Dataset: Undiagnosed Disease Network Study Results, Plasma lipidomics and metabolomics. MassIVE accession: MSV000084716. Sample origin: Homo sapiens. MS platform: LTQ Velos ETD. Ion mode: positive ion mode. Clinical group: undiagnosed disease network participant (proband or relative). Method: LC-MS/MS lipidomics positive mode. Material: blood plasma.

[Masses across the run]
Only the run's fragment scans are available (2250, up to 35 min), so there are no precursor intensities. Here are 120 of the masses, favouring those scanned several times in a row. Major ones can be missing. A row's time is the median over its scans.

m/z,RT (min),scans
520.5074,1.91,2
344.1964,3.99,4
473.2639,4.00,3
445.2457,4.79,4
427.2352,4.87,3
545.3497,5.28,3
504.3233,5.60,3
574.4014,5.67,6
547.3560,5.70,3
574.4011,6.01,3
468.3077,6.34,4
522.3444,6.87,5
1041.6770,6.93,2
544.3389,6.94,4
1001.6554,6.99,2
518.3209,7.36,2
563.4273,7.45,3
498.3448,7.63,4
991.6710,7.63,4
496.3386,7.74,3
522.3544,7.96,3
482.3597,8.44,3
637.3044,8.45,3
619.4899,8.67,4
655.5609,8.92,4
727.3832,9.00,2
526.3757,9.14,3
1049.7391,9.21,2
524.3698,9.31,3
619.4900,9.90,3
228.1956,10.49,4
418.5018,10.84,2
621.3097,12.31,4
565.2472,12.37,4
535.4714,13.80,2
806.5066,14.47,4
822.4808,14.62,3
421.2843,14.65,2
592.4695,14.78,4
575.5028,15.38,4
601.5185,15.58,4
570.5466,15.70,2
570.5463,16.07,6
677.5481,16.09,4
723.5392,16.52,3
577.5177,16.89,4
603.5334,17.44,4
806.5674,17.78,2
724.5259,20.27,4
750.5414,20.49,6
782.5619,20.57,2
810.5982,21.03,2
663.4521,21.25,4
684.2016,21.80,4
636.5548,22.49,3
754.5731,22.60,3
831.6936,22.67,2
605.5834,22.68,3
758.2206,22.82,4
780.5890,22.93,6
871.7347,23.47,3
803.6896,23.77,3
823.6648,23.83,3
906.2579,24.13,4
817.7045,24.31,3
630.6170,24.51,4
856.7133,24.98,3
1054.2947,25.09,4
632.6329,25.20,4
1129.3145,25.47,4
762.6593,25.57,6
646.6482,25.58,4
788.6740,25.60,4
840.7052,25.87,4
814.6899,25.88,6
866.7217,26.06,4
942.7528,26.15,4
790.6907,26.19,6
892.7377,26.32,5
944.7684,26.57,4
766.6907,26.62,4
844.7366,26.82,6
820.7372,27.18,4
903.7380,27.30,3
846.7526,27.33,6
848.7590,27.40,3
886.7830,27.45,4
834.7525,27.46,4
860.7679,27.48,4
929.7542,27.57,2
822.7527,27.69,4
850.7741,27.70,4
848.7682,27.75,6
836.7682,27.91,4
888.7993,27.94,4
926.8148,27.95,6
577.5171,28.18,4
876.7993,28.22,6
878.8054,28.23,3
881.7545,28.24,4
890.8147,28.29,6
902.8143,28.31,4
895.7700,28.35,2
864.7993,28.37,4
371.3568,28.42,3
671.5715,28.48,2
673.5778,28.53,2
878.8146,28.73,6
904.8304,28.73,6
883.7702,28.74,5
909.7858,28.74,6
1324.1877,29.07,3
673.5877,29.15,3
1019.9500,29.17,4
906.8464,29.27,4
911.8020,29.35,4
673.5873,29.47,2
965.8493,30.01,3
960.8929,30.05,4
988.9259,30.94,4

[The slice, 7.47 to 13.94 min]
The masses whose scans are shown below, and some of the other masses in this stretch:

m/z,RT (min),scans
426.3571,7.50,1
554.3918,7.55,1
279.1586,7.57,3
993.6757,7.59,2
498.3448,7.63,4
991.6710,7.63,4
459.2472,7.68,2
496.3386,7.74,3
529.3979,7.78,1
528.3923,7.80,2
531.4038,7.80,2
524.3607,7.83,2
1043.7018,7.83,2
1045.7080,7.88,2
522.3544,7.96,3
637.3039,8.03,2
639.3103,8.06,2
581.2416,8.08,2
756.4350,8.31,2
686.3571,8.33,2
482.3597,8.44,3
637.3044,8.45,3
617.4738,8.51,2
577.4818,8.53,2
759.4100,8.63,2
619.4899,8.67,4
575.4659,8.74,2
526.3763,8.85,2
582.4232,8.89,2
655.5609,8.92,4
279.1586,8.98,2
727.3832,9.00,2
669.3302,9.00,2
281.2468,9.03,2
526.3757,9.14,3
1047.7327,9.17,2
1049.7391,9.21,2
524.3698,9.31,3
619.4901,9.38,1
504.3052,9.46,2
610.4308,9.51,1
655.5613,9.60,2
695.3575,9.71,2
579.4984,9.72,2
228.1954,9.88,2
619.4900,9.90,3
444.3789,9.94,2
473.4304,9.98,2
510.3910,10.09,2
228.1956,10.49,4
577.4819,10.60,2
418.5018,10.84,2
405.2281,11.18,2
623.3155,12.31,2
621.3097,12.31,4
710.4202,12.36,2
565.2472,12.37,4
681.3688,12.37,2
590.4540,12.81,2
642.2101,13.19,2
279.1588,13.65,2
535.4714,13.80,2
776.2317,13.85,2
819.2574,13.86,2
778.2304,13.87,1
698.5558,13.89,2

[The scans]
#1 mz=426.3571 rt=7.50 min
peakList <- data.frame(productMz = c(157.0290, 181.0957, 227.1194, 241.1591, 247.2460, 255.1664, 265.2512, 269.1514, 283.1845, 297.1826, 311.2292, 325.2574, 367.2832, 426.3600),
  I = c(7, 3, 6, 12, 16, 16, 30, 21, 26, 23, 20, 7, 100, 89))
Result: The ion is C25H48NO4+.

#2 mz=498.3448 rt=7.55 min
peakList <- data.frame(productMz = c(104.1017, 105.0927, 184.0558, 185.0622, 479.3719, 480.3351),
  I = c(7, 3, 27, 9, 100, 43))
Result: Best ion formula, uncertain: C24H51NO7P+. What was isolated is the M+2 isotope of that ion.

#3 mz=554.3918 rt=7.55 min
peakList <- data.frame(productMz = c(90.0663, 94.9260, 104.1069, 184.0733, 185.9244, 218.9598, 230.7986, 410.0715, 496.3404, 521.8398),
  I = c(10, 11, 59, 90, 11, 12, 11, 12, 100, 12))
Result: Best ion formula, uncertain: C26H57N3O7P+.
Peak assignments: 104.1069 C5H14NO+ | 184.0733 C5H15NO4P+ | 496.3404 C24H51NO7P+ loss of C2H6N2

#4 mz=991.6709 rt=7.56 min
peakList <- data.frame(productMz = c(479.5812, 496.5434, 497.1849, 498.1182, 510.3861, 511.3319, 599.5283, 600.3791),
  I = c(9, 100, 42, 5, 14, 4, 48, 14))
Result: Best ion formula, uncertain: C48H101N2O14P2+.
Peak assignments: 496.5434 C33H70NO+ | 599.5283 C35H72N2O3P+ | 600.3791 C28H60NO8P2+

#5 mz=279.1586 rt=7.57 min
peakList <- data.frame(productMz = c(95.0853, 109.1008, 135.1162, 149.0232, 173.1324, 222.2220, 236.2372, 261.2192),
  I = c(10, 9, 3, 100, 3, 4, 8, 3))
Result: Tentatively Dibutyl phthalate, CCCCOC(=O)c1ccccc1C(=O)OCCCC or a related isomer (C16H22O4, [M+H]+). Class: Benzene and substituted derivatives.
Peak assignments: 95.0853 C7H11+ loss of C9H12O4 | 109.1008 C8H13+ loss of C8H10O4 | 149.0232 C8H5O3+ loss of C8H18O

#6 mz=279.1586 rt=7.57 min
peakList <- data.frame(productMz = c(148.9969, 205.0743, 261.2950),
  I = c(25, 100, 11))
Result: The ion is C16H23O4+. A better scan would help confirm this. Some main peaks are unassigned, so the spectrum may be mixed.

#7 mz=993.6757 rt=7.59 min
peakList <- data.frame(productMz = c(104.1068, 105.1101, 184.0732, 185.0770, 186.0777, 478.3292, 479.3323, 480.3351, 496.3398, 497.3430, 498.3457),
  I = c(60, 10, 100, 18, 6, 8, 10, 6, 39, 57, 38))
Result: Best ion formula, uncertain: C48H101N2O14P2+. What was isolated is the M+2 isotope of that ion.

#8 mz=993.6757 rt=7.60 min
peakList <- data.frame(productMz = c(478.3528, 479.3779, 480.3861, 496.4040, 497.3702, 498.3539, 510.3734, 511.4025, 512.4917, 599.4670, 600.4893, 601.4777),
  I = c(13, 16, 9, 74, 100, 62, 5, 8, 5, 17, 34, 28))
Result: Best ion formula, uncertain: C48H101N2O14P2+. What was isolated is the M+2 isotope of that ion.

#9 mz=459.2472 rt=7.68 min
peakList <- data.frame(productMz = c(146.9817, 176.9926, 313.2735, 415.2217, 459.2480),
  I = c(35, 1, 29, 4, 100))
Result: Tentatively C=COP(=O)(O)OCC(O)COC(=O)CCCCCCCCCCCCCCC or a related isomer (C21H41O7P, [M+Na]+). Class: Glycerophospholipids.
Chance of each structure for C21H41O7P [M+Na]+: C=COP(=O)(O)OCC(O)COC(=O)CCCCCCCCCCCCCCC 0.25 | CCCCCCCCCCCCCCCC(=O)OCC(O)COP1(=O)OCCO1 (in silico) 0.10 | something else 0.65
Peak assignments: 146.9817 C2H5NaO4P+ | 313.2735 C19H37O3+ loss of C2H4NaO4P | 415.2217 C19H37NaO6P+ loss of C2H4O | 459.2480 C21H41NaO7P+ (precursor)

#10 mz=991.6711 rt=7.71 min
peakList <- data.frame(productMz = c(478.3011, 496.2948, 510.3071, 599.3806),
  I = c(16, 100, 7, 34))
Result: The ion is C48H101N2O14P2+. A better scan would help confirm this.
Peak assignments: 496.2948 C23H48NO6P2+ | 510.3071 C27H44NO8+

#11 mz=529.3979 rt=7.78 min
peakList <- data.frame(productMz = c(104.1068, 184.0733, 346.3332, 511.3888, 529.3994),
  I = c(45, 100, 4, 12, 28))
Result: Mass differences fit H2O to 511.3888. Tentative formulas, best first: C32H53N2O4+, score 0.73; C25H58N2O7P+, score 0.24. If right, neutral C32H52N2O4, [M+H]+. If C32H53N2O4+: assigned product ions: 511.3888 C32H51N2O3+, 104.1068 C5H14NO+. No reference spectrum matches.

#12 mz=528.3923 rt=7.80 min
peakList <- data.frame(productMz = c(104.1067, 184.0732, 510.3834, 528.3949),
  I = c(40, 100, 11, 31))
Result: Mass differences fit H2O to 510.3834. Low-mass fragments fit 104.1067 C5H14NO+. No confident formula. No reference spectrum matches.

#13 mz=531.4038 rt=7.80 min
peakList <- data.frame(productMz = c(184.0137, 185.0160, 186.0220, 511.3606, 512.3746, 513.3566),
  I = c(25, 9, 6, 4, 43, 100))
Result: Best ion formula, uncertain: C33H55O5+. A better scan would help confirm this. Some main peaks are unassigned, so the spectrum may be mixed.

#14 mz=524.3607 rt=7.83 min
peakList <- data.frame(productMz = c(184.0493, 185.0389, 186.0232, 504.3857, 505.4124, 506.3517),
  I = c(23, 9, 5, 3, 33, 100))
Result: The ion is C26H53NO7P+. What was isolated is the M+2 isotope of that ion.

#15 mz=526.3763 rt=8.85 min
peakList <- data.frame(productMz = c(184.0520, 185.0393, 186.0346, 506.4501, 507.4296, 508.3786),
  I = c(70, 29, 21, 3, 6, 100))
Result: Best ion formula, uncertain: C26H55NO7P+. What was isolated is the M+2 isotope of that ion.

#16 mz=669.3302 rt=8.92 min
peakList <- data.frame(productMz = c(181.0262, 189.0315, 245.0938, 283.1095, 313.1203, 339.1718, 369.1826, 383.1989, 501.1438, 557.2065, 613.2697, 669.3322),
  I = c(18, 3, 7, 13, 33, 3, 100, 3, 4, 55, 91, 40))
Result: Mass differences fit C4H8 to 613.2697. Tentative formulas, best first: C34H55O9P2+, score 0.18. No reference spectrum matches.

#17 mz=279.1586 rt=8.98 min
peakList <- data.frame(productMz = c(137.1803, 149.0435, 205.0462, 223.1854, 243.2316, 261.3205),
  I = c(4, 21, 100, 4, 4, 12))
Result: The ion is C16H23O4+. A better scan would help confirm this. Some main peaks are unassigned, so the spectrum may be mixed.

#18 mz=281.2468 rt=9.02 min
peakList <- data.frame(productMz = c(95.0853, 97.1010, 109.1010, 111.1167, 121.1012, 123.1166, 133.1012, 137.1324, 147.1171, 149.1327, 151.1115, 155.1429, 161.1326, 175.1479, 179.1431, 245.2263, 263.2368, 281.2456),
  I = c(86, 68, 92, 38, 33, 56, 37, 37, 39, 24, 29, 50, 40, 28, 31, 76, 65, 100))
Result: Level 3: C18H32O2 | [M+H]+ | FA 18:2 or isomer. Class: fatty acid.
Peak assignments: 95.0853 C7H11+ loss of C11H22O2 | 97.1010 C7H13+ loss of C11H20O2 | 109.1010 C8H13+ loss of C10H20O2 | 111.1167 C8H15+ loss of C10H18O2 | 121.1012 C9H13+ loss of C9H20O2 | 123.1166 C9H15+ loss of C9H18O2 | 133.1012 C10H13+ | 137.1324 C10H17+ loss of C8H16O2 | 147.1171 C11H15+ | 149.1327 C11H17+ loss of C7H16O2 | 151.1115 C10H15O+ loss of C8H18O | 179.1431 C12H19O+ loss of C6H14O | 245.2263 C18H29+ loss of 2 H2O | 263.2368 C18H31O+ loss of H2O | 281.2456 C18H33O2+ (precursor)

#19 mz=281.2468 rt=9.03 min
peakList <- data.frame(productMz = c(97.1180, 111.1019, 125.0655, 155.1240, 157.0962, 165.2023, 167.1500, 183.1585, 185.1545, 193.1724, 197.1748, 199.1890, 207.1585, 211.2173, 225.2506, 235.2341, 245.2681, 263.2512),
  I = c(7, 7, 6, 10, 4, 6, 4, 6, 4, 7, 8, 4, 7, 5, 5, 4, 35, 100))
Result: The ion is C18H33O2+. A better scan would help confirm this. Some main peaks are unassigned, so the spectrum may be mixed.

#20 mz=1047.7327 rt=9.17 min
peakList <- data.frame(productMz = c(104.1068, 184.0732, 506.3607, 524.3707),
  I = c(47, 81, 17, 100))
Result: The ion is C52H109N2O14P2+. Class: Glycerophospholipids.
Peak assignments: 104.1068 C5H14NO+ | 184.0732 C5H15NO4P+

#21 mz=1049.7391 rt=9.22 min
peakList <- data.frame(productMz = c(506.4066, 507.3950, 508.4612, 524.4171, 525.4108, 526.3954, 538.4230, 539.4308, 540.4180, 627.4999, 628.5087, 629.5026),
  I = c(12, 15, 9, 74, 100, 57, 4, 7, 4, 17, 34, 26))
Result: The ion is C52H109N2O14P2+. What was isolated is the M+2 isotope of that ion.

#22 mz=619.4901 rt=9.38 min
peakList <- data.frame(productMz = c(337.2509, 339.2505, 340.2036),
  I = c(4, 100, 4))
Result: Best ion formula, uncertain: C36H68NaO6+.
Peak assignments: 339.2505 C18H36NaO4+

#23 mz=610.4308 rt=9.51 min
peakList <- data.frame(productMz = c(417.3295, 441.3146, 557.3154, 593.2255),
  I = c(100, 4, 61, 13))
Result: The ion is C34H60NO8+. A better scan would help confirm this.

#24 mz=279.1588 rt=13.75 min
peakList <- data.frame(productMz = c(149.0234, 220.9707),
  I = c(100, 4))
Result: Ion C16H23O4+, likely [M+H]+ of C16H22O4; structure open. Class: Benzene and substituted derivatives.
Peak assignments: 149.0234 C8H5O3+ loss of C8H18O

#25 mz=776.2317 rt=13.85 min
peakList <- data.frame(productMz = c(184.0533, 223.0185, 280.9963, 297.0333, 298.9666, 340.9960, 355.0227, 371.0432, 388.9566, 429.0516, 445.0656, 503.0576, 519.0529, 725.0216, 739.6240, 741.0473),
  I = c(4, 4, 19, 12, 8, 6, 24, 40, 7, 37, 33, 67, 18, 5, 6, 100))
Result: Likely siloxane background ion. A better scan would help confirm this.

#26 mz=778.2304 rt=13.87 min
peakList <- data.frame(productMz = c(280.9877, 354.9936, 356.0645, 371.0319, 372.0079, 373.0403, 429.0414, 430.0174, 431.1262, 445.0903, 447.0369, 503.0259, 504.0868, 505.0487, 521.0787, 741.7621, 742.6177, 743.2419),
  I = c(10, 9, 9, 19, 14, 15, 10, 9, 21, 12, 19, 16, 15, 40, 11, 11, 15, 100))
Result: Likely siloxane background ion. A better scan would help confirm this.

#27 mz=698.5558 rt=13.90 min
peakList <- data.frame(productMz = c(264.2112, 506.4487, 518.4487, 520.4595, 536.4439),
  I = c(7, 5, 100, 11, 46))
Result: The ion is C40H76NO8+. Class: Sphingolipids. A better scan would help confirm this.
Peak assignments: 518.4487 C37H58O+• | 536.4439 C33H60O5+•

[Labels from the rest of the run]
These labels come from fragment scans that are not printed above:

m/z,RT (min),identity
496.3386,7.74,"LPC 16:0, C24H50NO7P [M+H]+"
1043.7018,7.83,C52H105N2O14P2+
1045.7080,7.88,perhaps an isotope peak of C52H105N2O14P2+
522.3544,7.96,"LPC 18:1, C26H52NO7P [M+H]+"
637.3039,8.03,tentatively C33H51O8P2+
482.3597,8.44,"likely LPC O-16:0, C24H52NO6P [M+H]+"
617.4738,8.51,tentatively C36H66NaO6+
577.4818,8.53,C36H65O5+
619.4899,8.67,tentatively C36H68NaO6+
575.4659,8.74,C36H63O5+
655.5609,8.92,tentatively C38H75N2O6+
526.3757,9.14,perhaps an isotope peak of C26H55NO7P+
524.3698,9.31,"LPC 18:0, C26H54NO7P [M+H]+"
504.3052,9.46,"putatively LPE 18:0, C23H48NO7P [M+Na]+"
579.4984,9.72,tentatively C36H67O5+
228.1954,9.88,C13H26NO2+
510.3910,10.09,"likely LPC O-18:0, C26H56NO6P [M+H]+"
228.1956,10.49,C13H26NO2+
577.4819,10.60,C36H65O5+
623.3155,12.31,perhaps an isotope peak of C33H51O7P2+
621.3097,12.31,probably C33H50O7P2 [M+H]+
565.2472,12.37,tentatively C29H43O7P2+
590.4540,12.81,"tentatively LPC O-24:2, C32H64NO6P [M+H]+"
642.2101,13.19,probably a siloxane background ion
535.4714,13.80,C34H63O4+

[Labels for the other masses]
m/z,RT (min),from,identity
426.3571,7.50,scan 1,probably C25H48NO4+
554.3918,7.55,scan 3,tentatively C26H57N3O7P+
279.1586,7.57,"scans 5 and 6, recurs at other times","tentatively Dibutyl phthalate or an isomer, C16H22O4 [M+H]+, usually a lab contaminant (perhaps background, or a peak's tail)"
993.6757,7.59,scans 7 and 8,perhaps an isotope peak of C48H101N2O14P2+
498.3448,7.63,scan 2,perhaps an isotope peak of C24H51NO7P+
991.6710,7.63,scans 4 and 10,tentatively C48H101N2O14P2+
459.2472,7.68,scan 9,"tentatively C=COP(=O)(O)OCC(O)COC(=O)CCCCCCCCCCCCCCC or an isomer, C21H41O7P [M+Na]+"
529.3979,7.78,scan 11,unknown
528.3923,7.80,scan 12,unknown
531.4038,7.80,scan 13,tentatively C33H55O5+ (the spectrum may be mixed)
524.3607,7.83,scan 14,perhaps an isotope peak of C26H53NO7P+
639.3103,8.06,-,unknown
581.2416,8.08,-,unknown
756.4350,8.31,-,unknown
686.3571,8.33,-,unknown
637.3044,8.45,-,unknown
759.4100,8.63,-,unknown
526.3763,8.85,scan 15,perhaps an isotope peak of C26H55NO7P+
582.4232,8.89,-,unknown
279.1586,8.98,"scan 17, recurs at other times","probably C16H23O4+ (the spectrum may be mixed) (perhaps background, or a peak's tail)"
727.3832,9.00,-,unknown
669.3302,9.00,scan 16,unknown
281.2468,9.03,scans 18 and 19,"tentatively FA 18:2 or an isomer, C18H32O2 [M+H]+"
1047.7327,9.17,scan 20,C52H109N2O14P2+
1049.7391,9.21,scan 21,perhaps an isotope peak of C52H109N2O14P2+
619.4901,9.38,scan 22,tentatively C36H68NaO6+
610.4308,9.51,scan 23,probably C34H60NO8+
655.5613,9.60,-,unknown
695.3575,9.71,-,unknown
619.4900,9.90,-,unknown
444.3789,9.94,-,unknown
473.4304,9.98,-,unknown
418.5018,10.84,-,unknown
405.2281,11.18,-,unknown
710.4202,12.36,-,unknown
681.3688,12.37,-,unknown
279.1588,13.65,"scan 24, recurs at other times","probably C16H22O4 [M+H]+ (perhaps background, or a peak's tail)"
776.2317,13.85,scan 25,probably a siloxane background ion
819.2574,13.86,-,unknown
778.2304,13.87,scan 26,probably a siloxane background ion
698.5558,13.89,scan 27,probably C40H76NO8+